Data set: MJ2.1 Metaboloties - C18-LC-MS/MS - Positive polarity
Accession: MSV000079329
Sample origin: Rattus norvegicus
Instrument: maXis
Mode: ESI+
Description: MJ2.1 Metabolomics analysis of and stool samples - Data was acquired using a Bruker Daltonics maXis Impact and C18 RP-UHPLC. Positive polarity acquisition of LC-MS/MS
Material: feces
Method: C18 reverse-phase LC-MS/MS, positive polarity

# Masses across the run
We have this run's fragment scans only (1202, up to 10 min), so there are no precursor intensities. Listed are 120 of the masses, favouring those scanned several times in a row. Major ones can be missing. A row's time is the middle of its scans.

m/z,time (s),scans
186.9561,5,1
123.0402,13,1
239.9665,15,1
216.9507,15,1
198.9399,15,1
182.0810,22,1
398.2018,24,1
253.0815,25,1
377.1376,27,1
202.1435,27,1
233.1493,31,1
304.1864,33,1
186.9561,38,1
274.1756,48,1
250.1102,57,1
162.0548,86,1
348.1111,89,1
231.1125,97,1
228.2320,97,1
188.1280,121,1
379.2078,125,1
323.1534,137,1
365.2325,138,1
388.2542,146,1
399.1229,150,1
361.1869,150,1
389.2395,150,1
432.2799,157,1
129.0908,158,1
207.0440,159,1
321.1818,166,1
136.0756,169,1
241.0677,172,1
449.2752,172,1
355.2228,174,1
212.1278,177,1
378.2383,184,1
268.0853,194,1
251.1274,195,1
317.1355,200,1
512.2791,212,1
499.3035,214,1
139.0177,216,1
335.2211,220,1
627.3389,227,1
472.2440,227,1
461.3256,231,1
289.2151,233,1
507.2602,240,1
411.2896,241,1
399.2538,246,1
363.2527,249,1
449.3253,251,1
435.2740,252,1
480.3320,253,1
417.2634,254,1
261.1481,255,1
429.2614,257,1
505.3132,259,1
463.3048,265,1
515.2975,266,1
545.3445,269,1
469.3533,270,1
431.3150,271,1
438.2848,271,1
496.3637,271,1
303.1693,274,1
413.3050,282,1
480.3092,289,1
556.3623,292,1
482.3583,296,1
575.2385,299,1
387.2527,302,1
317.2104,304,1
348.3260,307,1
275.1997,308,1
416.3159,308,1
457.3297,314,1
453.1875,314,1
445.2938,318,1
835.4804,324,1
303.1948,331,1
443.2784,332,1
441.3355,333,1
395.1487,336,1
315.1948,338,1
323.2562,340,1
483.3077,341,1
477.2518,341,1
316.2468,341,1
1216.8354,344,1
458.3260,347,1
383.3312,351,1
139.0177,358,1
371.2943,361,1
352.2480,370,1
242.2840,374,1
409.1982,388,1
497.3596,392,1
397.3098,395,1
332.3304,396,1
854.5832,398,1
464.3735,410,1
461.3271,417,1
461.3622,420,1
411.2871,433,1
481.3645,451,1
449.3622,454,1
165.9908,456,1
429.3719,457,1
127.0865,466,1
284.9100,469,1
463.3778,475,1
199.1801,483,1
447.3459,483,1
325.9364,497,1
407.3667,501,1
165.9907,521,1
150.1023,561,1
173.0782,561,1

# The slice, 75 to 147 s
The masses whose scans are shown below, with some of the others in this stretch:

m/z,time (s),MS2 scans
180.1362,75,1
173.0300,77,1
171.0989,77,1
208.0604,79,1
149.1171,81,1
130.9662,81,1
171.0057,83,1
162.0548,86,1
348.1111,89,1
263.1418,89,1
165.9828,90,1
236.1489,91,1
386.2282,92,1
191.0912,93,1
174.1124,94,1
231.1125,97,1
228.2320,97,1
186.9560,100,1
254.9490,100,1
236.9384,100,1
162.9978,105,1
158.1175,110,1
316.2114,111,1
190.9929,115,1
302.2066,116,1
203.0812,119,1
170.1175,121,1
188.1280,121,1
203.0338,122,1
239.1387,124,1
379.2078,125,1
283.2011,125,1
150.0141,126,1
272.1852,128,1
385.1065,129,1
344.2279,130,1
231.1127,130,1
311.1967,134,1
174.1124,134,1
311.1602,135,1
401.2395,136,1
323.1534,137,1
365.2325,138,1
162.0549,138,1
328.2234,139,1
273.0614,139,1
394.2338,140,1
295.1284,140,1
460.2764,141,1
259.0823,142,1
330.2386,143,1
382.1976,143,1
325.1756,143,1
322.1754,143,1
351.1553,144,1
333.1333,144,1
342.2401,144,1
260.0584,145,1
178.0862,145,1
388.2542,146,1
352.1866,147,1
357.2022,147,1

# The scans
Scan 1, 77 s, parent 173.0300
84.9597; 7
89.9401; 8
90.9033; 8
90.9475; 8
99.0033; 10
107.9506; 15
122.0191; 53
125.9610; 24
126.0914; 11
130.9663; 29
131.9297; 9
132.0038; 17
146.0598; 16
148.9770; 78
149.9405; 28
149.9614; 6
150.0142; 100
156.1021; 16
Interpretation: Likely inorganic or metal-containing ion. Estimated probability 0.80.

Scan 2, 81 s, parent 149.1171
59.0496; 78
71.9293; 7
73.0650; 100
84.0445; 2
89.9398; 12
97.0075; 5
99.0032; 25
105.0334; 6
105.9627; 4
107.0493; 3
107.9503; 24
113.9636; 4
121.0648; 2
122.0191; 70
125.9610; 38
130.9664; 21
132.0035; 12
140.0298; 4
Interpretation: C7H17O3+; most likely C7H16O3 as [M+H]+. No structure assigned.

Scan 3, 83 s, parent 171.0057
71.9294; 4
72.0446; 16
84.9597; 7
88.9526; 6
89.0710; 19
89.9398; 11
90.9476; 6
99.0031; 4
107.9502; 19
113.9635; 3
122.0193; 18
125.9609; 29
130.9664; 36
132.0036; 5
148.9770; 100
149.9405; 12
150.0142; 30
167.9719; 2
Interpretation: Likely inorganic or metal-containing ion. Estimated probability 0.80.

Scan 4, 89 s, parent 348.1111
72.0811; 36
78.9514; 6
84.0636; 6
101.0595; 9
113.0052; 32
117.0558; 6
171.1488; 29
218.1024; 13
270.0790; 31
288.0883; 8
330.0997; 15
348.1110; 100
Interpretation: Precursor loses H2O to 330.0997. Low-mass fragments fit 101.0595 C5H9O2+, 72.0811 C4H10N+. Formula candidates: C14H22NO7S+ 0.44.

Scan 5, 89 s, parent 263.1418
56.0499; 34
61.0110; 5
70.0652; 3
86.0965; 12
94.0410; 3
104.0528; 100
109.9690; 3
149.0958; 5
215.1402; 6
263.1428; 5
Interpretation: C11H23N2O3S+; most likely C11H22N2O3S as [M+H]+. No structure assigned. Estimated probability 0.98. Class: Carboxylic acids and derivatives.
Assigned peaks:
  m/z 56.0499 C3H6N+
  m/z 61.0110 C2H5S+
  m/z 86.0965 C5H12N+
  m/z 104.0528 C4H10NS+
  m/z 149.0958 C10H13O+
  m/z 263.1428 precursor

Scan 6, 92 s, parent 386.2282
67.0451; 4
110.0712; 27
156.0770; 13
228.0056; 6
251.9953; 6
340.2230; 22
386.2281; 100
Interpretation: Tentative composition C18H32N3O6+. Estimated probability 0.62. Class: Carboxylic acids and derivatives.
Assigned peaks:
  m/z 110.0712 C5H8N3+
  m/z 156.0770 C6H10N3O2+
  m/z 340.2230 C17H30N3O4+ loss of CH2O2
  m/z 386.2281 precursor

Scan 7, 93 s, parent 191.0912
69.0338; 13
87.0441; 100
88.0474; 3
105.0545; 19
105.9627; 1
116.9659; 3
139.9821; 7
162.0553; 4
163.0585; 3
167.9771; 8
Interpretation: C8H15O5+; most likely C8H14O5 as [M+H]+. No structure assigned. Estimated probability 0.96.
Assigned peaks:
  m/z 69.0338 C4H5O+
  m/z 87.0441 C4H7O2+
  m/z 105.0545 C4H9O3+ loss of C4H6O2
Possible structures for C8H14O5 [M+H]+ (probability):
  CC(O)CC(=O)OC(C)CC(=O)O (0.26)
  something else (0.74)

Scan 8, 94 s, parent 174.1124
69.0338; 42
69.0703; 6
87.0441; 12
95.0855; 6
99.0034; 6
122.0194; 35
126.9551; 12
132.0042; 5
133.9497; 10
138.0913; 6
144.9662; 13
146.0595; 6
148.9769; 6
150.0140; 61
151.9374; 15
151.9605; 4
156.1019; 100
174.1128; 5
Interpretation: The ion is C8H16NO3+. Estimated probability 0.98.
Assigned peaks:
  m/z 69.0338 C4H5O+
  m/z 69.0703 C5H9+
  m/z 87.0441 C4H7O2+ loss of C4H9NO
  m/z 95.0855 C7H11+ loss of CH5NO3
  m/z 138.0913 C8H12NO+ loss of 2 H2O
  m/z 156.1019 C8H14NO2+ loss of H2O
  m/z 174.1128 precursor

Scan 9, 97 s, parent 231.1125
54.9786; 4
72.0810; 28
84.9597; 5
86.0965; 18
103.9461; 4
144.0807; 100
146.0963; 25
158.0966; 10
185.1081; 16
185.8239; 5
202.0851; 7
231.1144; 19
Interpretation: C13H15N2O2+; most likely C13H14N2O2 as [M+H]+. No structure assigned. Estimated probability 0.92.
Assigned peaks:
  m/z 72.0810 C4H10N+
  m/z 144.0807 C10H10N+ loss of C3H5NO2
  m/z 146.0963 C10H12N+ loss of C3H3NO2
  m/z 158.0966 C11H12N+ loss of C2H3NO2
  m/z 185.1081 C12H13N2+ loss of CH2O2
  m/z 231.1144 precursor

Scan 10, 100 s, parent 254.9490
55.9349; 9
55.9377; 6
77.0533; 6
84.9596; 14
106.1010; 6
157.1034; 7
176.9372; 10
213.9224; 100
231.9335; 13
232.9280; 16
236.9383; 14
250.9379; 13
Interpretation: Likely inorganic or metal-containing ion. Estimated probability 0.80.

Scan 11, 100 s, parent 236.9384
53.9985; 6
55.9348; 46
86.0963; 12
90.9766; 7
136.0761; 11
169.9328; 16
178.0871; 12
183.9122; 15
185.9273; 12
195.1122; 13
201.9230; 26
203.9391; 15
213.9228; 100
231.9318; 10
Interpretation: Likely inorganic or metal-containing ion. Estimated probability 0.80.

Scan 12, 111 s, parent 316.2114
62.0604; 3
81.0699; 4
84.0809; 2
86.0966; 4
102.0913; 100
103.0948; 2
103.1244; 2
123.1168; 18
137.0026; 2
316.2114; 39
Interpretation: C16H30NO5+; most likely C16H29NO5 as [M+H]+. No structure assigned. Estimated probability 0.90.
Assigned peaks:
  m/z 102.0913 C5H12NO+
  m/z 123.1168 C9H15+
  m/z 316.2114 precursor
Possible structures for C16H29NO5 [M+H]+ (probability):
  COC(=O)CCC(=O)OCCN1C(C)(C)CC(O)CC1(C)C (0.11)
  CC1(C)CC(OC(=O)CCCC(=O)O)CC(C)(C)N1CCO (in silico) (0.03)
  COC(=O)CCC(=O)OC1CC(C)(C)N(CCO)C(C)(C)C1 (in silico) (0.03)
  something else (0.83)

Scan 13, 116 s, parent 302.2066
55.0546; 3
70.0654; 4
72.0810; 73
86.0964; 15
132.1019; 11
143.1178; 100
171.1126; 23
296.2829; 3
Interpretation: C14H28N3O4+; most likely C14H27N3O4 as [M+H]+. No structure assigned. Estimated probability 0.99.
Assigned peaks:
  m/z 70.0654 C4H8N+
  m/z 72.0810 C4H10N+
  m/z 86.0964 C5H12N+
  m/z 132.1019 C6H14NO2+
  m/z 143.1178 C7H15N2O+
  m/z 171.1126 C8H15N2O2+
Possible structures for C14H27N3O4 [M+H]+ (probability):
  Ala-Val-Ile, CCC(C)C(NC(=O)C(NC(=O)C(C)N)C(C)C)C(=O)O (0.18)
  Ala-Val-Leu, CC(C)CC(NC(=O)C(NC(=O)C(C)N)C(C)C)C(=O)O (0.12)
  something else (0.70)

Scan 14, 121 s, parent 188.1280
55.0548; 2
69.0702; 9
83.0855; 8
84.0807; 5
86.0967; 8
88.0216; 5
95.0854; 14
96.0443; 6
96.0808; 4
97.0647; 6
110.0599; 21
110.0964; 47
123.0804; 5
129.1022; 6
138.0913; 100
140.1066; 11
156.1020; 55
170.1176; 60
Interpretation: C9H18NO3+; most likely C9H17NO3 as [M+H]+. No structure assigned. Estimated probability 0.98.
Assigned peaks:
  m/z 69.0702 C5H9+
  m/z 83.0855 C6H11+
  m/z 84.0807 C5H10N+
  m/z 86.0967 C5H12N+
  m/z 95.0854 C7H11+ loss of C2H7NO3
  m/z 96.0443 C5H6NO+
  m/z 96.0808 C6H10N+ loss of C3H8O3
  m/z 97.0647 C6H9O+ loss of C3H9NO2
  m/z 110.0599 C6H8NO+
  m/z 110.0964 C7H12N+ loss of C2H6O3
  m/z 123.0804 C8H11O+
  m/z 138.0913 C8H12NO+
  m/z 140.1066 C8H14NO+ loss of CH4O2
  m/z 156.1020 C8H14NO2+ loss of CH4O
  m/z 170.1176 C9H16NO2+ loss of H2O

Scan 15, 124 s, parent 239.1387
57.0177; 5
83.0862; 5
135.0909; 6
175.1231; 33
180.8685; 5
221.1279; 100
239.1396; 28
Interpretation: C12H19N2O3+; most likely C12H18N2O3 as [M+H]+. No structure assigned. Estimated probability 0.86.
Assigned peaks:
  m/z 83.0862 C6H11+
  m/z 135.0909 C8H11N2+
  m/z 175.1231 C11H15N2+ loss of CH2O2 + H2O
  m/z 221.1279 C12H17N2O2+ loss of H2O
  m/z 239.1396 precursor
Possible structures for C12H18N2O3 [M+H]+ (probability):
  CN1CCN=C1C1C=C(CO)CC(C(=O)O)C1 (0.17)
  something else (0.83)

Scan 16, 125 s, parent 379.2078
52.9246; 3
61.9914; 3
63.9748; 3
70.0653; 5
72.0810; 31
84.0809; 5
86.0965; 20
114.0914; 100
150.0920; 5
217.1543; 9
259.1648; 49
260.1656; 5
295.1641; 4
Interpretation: C16H31N2O8+; most likely C16H30N2O8 as [M+H]+. No structure assigned. Estimated probability 0.97. Class: Carboxylic acids and derivatives.
Assigned peaks:
  m/z 70.0653 C4H8N+
  m/z 72.0810 C4H10N+
  m/z 84.0809 C5H10N+
  m/z 86.0965 C5H12N+
  m/z 114.0914 C6H12NO+
  m/z 150.0920 C9H12NO+
  m/z 217.1543 C10H21N2O3+
  m/z 259.1648 C12H23N2O4+
  m/z 295.1641 C15H23N2O4+

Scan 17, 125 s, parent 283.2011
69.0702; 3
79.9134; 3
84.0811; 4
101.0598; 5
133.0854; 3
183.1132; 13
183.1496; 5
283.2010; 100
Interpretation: Tentative composition C15H27N2O3+. Estimated probability 0.57.
Assigned peaks:
  m/z 69.0702 C5H9+
  m/z 84.0811 C5H10N+
  m/z 101.0598 C5H9O2+
  m/z 183.1132 C9H15N2O2+
  m/z 183.1496 C10H19N2O+
  m/z 283.2010 precursor

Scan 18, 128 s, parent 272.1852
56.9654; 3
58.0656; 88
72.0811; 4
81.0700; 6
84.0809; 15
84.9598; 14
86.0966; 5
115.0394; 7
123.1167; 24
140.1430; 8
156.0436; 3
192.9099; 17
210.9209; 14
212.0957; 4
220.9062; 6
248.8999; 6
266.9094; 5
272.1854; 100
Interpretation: C14H26NO4+; most likely C14H25NO4 as [M+H]+. No structure assigned. Estimated probability 0.99.
Assigned peaks:
  m/z 58.0656 C3H8N+
  m/z 72.0811 C4H10N+
  m/z 81.0700 C6H9+
  m/z 84.0809 C5H10N+
  m/z 86.0966 C5H12N+
  m/z 115.0394 C5H7O3+
  m/z 123.1167 C9H15+
  m/z 140.1430 C9H18N+
  m/z 272.1854 precursor

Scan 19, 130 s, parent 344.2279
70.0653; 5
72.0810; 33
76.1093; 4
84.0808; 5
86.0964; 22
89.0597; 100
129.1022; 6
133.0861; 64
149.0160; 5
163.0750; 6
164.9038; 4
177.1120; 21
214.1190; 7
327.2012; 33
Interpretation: The ion is C14H34NO8+. Estimated probability 1.00.
Assigned peaks:
  m/z 89.0597 C4H9O2+
  m/z 133.0861 C6H13O3+
  m/z 163.0750 C10H11O2+
  m/z 177.1120 C8H17O4+
  m/z 327.2012 C14H31O8+ loss of NH3

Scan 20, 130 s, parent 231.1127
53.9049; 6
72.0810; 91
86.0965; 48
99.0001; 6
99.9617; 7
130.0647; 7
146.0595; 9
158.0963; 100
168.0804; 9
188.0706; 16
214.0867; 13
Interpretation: Likely Tetrahydroharman-3-carboxylic acid, CC1NC(C(=O)O)Cc2c1[nH]c1ccccc21 (C13H14N2O2, [M+H]+). Estimated probability 0.75.
Assigned peaks:
  m/z 72.0810 C4H10N+
  m/z 130.0647 C9H8N+ indolylmethyl (quinolinium)
  m/z 146.0595 C9H8NO+ loss of C4H7NO
  m/z 158.0963 C11H12N+ loss of C2H3NO2
  m/z 168.0804 C12H10N+ loss of CH5NO2
  m/z 188.0706 C11H10NO2+ loss of C2H5N
  m/z 214.0867 C13H12NO2+ loss of NH3
Possible structures for C13H14N2O2 [M+H]+ (probability):
  Tetrahydroharman-3-carboxylic acid, CC1NC(C(=O)O)Cc2c1[nH]c1ccccc21 (0.75)
  CC1c2c([nH]c3ccccc23)CNC1C(=O)O (0.04)
  something else (0.21)

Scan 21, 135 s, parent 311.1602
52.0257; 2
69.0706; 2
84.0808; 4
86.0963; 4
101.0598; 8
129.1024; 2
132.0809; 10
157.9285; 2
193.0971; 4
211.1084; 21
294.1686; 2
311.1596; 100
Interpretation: Formula candidates: C15H23N2O5+ 0.79. The first would be C15H22N2O5 as [M+H]+. Assuming C15H23N2O5+: fragments: 211.1084 C10H15N2O3+, 193.0971 C10H13N2O2+, 132.0809 C9H10N+, 129.1024 C6H13N2O+, 101.0598 C5H9O2+, 86.0963 C5H12N+, 84.0808 C5H10N+, 69.0706 C5H9+.

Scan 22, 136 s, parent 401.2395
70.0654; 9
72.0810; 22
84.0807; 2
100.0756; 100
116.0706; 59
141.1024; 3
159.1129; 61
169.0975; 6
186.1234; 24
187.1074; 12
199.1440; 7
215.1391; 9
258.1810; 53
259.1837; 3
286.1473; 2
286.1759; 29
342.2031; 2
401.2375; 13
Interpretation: C18H33N4O6+; most likely C18H32N4O6 as [M+H]+. No structure assigned. Estimated probability 0.98. Class: Carboxylic acids and derivatives.
Assigned peaks:
  m/z 70.0654 C4H8N+
  m/z 72.0810 C4H10N+
  m/z 100.0756 C5H10NO+
  m/z 116.0706 C5H10NO2+
  m/z 159.1129 C7H15N2O2+
  m/z 169.0975 C8H13N2O2+
  m/z 186.1234 C8H16N3O2+
  m/z 187.1074 C8H15N2O3+
  m/z 199.1440 C10H19N2O2+
  m/z 215.1391 C10H19N2O3+
  m/z 258.1810 C12H24N3O3+
  m/z 286.1759 C13H24N3O4+
  m/z 401.2375 precursor

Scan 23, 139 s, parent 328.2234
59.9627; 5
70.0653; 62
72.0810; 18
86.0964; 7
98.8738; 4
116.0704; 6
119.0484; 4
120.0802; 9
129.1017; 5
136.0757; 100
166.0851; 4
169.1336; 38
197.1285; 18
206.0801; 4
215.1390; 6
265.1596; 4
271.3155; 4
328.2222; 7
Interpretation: C16H30N3O4+; most likely C16H29N3O4 as [M+H]+. No structure assigned. Estimated probability 0.96.
Assigned peaks:
  m/z 70.0653 C4H8N+
  m/z 72.0810 C4H10N+
  m/z 86.0964 C5H12N+
  m/z 116.0704 C5H10NO2+
  m/z 119.0484 C8H7O+
  m/z 120.0802 C8H10N+
  m/z 129.1017 C6H13N2O+
  m/z 136.0757 C8H10NO+
  m/z 169.1336 C9H17N2O+
  m/z 197.1285 C10H17N2O2+
  m/z 215.1390 C10H19N2O3+
  m/z 328.2222 precursor
Possible structures for C16H29N3O4 [M+H]+ (probability):
  Pro-Val-Ile, CCC(C)C(NC(=O)C(NC(=O)C1CCCN1)C(C)C)C(=O)O (0.08)
  Diprotin B, CC(C)CC(NC(=O)C1CCCN1C(=O)C(N)C(C)C)C(=O)O (0.05)
  something else (0.87)

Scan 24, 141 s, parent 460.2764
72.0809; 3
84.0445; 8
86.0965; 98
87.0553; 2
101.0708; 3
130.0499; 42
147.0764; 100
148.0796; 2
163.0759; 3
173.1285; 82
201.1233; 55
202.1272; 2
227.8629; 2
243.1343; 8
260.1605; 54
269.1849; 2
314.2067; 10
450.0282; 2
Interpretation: C20H38N5O7+; most likely C20H37N5O7 as [M+H]+. No structure assigned. Estimated probability 1.00.
Assigned peaks:
  m/z 84.0445 C4H6NO+
  m/z 86.0965 C5H12N+
  m/z 130.0499 C5H8NO3+
  m/z 147.0764 C5H11N2O3+
  m/z 173.1285 C8H17N2O2+
  m/z 201.1233 C9H17N2O3+
  m/z 243.1343 C11H19N2O4+
  m/z 260.1605 C11H22N3O4+
  m/z 314.2067 C15H28N3O4+

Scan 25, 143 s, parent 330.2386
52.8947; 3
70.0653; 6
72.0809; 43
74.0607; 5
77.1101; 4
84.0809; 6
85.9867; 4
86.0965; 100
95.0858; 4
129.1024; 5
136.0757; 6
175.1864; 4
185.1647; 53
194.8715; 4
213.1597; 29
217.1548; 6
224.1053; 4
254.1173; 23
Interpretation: C16H32N3O4+; most likely C16H31N3O4 as [M+H]+. No structure assigned. Estimated probability 0.97.
Assigned peaks:
  m/z 70.0653 C4H8N+
  m/z 72.0809 C4H10N+
  m/z 74.0607 C3H8NO+
  m/z 84.0809 C5H10N+
  m/z 86.0965 C5H12N+
  m/z 95.0858 C7H11+
  m/z 129.1024 C6H13N2O+
  m/z 136.0757 C8H10NO+
  m/z 185.1647 C10H21N2O+
  m/z 213.1597 C11H21N2O2+
  m/z 217.1548 C10H21N2O3+
Possible structures for C16H31N3O4 [M+H]+ (probability):
  Leu-Val-Val, CC(C)CC(N)C(=O)NC(C(=O)NC(C(=O)O)C(C)C)C(C)C (0.11)
  Ile-Val-Val, CCC(C)C(N)C(=O)NC(C(=O)NC(C(=O)O)C(C)C)C(C)C (0.05)
  Val-Ile-Val, CCC(C)C(NC(=O)C(N)C(C)C)C(=O)NC(C(=O)O)C(C)C (0.05)
  Val-Leu-Val, CC(C)CC(NC(=O)C(N)C(C)C)C(=O)NC(C(=O)O)C(C)C (0.03)
  something else (0.76)

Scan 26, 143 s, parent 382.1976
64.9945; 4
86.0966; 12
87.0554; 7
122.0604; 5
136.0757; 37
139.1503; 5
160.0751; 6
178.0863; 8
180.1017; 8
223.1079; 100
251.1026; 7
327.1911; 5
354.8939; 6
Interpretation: [M+H]+ of C18H27N3O6; a weak lead is Ser-Tyr-Ile, CCC(C)C(NC(=O)C(Cc1ccc(O)cc1)NC(=O)C(N)CO)C(=O)O or something close to it. Estimated probability 0.51.
Assigned peaks:
  m/z 86.0966 C5H12N+
  m/z 87.0554 C3H7N2O+
  m/z 122.0604 C7H8NO+
  m/z 136.0757 C8H10NO+
  m/z 160.0751 C10H10NO+
  m/z 178.0863 C10H12NO2+
  m/z 180.1017 C10H14NO2+
  m/z 223.1079 C11H15N2O3+
  m/z 251.1026 C12H15N2O4+
  m/z 327.1911 C16H27N2O5+ loss of C2HNO
Possible structures for C18H27N3O6 [M+H]+ (probability):
  Ser-Tyr-Leu, CC(C)CC(NC(=O)C(Cc1ccc(O)cc1)NC(=O)C(N)CO)C(=O)O (0.07)
  Ser-Tyr-Ile, CCC(C)C(NC(=O)C(Cc1ccc(O)cc1)NC(=O)C(N)CO)C(=O)O (0.07)
  Tyr-Ser-Leu, CC(C)CC(NC(=O)C(CO)NC(=O)C(N)Cc1ccc(O)cc1)C(=O)O (0.03)
  something else (0.83)

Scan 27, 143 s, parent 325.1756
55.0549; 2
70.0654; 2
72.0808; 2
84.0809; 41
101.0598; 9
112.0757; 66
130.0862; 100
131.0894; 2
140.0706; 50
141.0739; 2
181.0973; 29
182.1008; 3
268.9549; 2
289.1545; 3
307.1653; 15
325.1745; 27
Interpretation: Tentative composition C16H25N2O5+. Estimated probability 0.63.
Assigned peaks:
  m/z 84.0809 C5H10N+
  m/z 101.0598 C5H9O2+
  m/z 112.0757 C6H10NO+
  m/z 130.0862 C6H12NO2+
  m/z 140.0706 C7H10NO2+
  m/z 181.0973 C9H13N2O2+
  m/z 307.1653 C16H23N2O4+ loss of H2O
  m/z 325.1745 precursor

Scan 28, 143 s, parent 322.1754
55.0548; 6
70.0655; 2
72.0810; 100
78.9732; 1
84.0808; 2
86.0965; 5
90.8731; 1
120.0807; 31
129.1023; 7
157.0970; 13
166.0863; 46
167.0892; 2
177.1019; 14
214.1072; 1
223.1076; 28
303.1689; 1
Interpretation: Likely Val-Gly-Phe, CC(C)C(N)C(=O)NCC(=O)NC(Cc1ccccc1)C(=O)O or a close isomer (C16H23N3O4, [M+H]+). Estimated probability 0.72. Class: Polypeptides.
Assigned peaks:
  m/z 55.0548 C4H7+
  m/z 72.0810 C4H10N+
  m/z 86.0965 C5H12N+
  m/z 120.0807 C8H10N+
  m/z 129.1023 C6H13N2O+
  m/z 157.0970 C7H13N2O2+
  m/z 166.0863 C9H12NO2+
  m/z 177.1019 C10H13N2O+
  m/z 223.1076 C11H15N2O3+ loss of C5H9NO

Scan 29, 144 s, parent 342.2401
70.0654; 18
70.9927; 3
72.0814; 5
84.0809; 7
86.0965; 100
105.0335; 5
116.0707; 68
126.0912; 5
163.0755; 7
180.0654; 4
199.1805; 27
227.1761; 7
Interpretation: [M+H]+ of C17H31N3O4; a weak lead is Ile-Ile-Pro, CCC(C)C(N)C(=O)NC(C(=O)N1CCCC1C(=O)O)C(C)CC or something close to it. Estimated probability 0.52. Class: Carboxylic acids and derivatives.
Assigned peaks:
  m/z 70.0654 C4H8N+
  m/z 72.0814 C4H10N+
  m/z 84.0809 C5H10N+
  m/z 86.0965 C5H12N+
  m/z 105.0335 C7H5O+
  m/z 116.0707 C5H10NO2+
  m/z 126.0912 C7H12NO+
  m/z 163.0755 C10H11O2+
  m/z 180.0654 C9H10NO3+
  m/z 199.1805 C11H23N2O+
  m/z 227.1761 C12H23N2O2+
Possible structures for C17H31N3O4 [M+H]+ (probability):
  Ile-Ile-Pro, CCC(C)C(N)C(=O)NC(C(=O)N1CCCC1C(=O)O)C(C)CC (0.25)
  Ile-Leu-Pro, CCC(C)C(N)C(=O)NC(CC(C)C)C(=O)N1CCCC1C(=O)O (0.08)
  Leu-Ile-Pro, CCC(C)C(NC(=O)C(N)CC(C)C)C(=O)N1CCCC1C(=O)O (0.05)
  Leu-Leu-Pro, CC(C)CC(N)C(=O)NC(CC(C)C)C(=O)N1CCCC1C(=O)O (0.05)
  something else (0.57)

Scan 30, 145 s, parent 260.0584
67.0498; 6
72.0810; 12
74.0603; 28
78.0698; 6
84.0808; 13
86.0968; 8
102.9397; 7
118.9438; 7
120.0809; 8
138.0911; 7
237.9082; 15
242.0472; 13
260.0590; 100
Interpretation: Precursor loses H2O to 242.0472. Low-mass fragments fit 138.0911 C8H12NO+, 120.0809 C8H10N+, 86.0968 C5H12N+, 84.0808 C5H10N+, 74.0603 C3H8NO+, 72.0810 C4H10N+. Commonly read as 120.0809 (phenylalanine immonium), 86.0968 (leucine or isoleucine immonium), 84.0808 (lysine or pipecolate immonium), though other structures fit.

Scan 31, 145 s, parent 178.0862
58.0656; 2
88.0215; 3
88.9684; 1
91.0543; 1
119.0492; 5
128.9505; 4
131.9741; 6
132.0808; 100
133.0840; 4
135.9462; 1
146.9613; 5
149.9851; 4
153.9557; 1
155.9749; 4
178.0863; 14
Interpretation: Tentative composition C10H12NO2+. This ion alone may not settle the call. Estimated probability 0.83.
Assigned peaks:
  m/z 119.0492 C8H7O+ loss of C2H5NO
  m/z 132.0808 C9H10N+ loss of CH2O2
  m/z 178.0863 precursor

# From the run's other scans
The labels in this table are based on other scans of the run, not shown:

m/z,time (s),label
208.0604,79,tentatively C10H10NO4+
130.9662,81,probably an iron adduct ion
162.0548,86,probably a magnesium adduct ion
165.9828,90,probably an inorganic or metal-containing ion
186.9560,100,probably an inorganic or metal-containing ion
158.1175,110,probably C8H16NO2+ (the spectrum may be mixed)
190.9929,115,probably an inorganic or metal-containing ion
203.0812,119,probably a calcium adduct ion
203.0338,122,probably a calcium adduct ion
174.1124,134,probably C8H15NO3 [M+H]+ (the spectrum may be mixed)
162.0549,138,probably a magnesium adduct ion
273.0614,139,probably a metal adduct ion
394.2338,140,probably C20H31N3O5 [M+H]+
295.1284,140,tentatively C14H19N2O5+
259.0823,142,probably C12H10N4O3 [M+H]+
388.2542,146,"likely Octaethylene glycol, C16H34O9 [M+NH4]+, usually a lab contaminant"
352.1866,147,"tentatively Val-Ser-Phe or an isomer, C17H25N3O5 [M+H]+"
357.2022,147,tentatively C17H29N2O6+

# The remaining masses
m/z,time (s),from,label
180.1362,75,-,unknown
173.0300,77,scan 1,probably an inorganic or metal-containing ion
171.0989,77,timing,probably [M+Na]+ of the molecule that gives 149.1171 (C7H16O3)
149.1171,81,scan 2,probably C7H16O3 [M+H]+
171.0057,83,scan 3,probably an inorganic or metal-containing ion
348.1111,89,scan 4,unknown
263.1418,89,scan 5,probably C11H22N2O3S [M+H]+
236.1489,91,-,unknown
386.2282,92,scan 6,tentatively C18H32N3O6+
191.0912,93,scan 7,probably C8H14O5 [M+H]+
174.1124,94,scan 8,C8H16NO3+
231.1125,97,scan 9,probably C13H14N2O2 [M+H]+
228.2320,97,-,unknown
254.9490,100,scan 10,probably an inorganic or metal-containing ion
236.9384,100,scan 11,probably an inorganic or metal-containing ion
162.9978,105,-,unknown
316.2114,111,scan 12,probably C16H29NO5 [M+H]+
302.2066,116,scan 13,probably C14H27N3O4 [M+H]+
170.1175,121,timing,probably [M+H-H2O]+ of the molecule that gives 188.1280 (C9H17NO3)
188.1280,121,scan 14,probably C9H17NO3 [M+H]+
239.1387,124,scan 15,probably C12H18N2O3 [M+H]+
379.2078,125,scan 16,probably C16H30N2O8 [M+H]+
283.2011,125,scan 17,tentatively C15H27N2O3+
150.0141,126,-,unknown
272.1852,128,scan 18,probably C14H25NO4 [M+H]+
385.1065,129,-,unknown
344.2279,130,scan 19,C14H34NO8+
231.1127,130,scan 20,"likely Tetrahydroharman-3-carboxylic acid, C13H14N2O2 [M+H]+"
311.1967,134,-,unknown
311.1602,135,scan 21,unknown
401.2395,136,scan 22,probably C18H32N4O6 [M+H]+
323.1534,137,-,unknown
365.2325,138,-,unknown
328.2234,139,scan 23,probably C16H29N3O4 [M+H]+
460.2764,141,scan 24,probably C20H37N5O7 [M+H]+
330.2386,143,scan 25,probably C16H31N3O4 [M+H]+
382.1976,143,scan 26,"tentatively Ser-Tyr-Ile or an isomer, C18H27N3O6 [M+H]+"
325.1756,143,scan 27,tentatively C16H25N2O5+
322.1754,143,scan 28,"likely Val-Gly-Phe or an isomer, C16H23N3O4 [M+H]+"
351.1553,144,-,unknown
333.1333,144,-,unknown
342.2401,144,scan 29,"tentatively Ile-Ile-Pro or an isomer, C17H31N3O4 [M+H]+"
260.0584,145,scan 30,unknown
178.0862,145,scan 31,tentatively C10H12NO2+

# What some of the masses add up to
- At 81 s, 2 masses probably come from one molecule, C7H16O3: 149.1171 [M+H]+ and 171.0989 [M+Na]+.
- At 121 s, 2 masses probably come from one molecule, C9H17NO3: 188.1280 [M+H]+ and 170.1175 [M+H-H2O]+.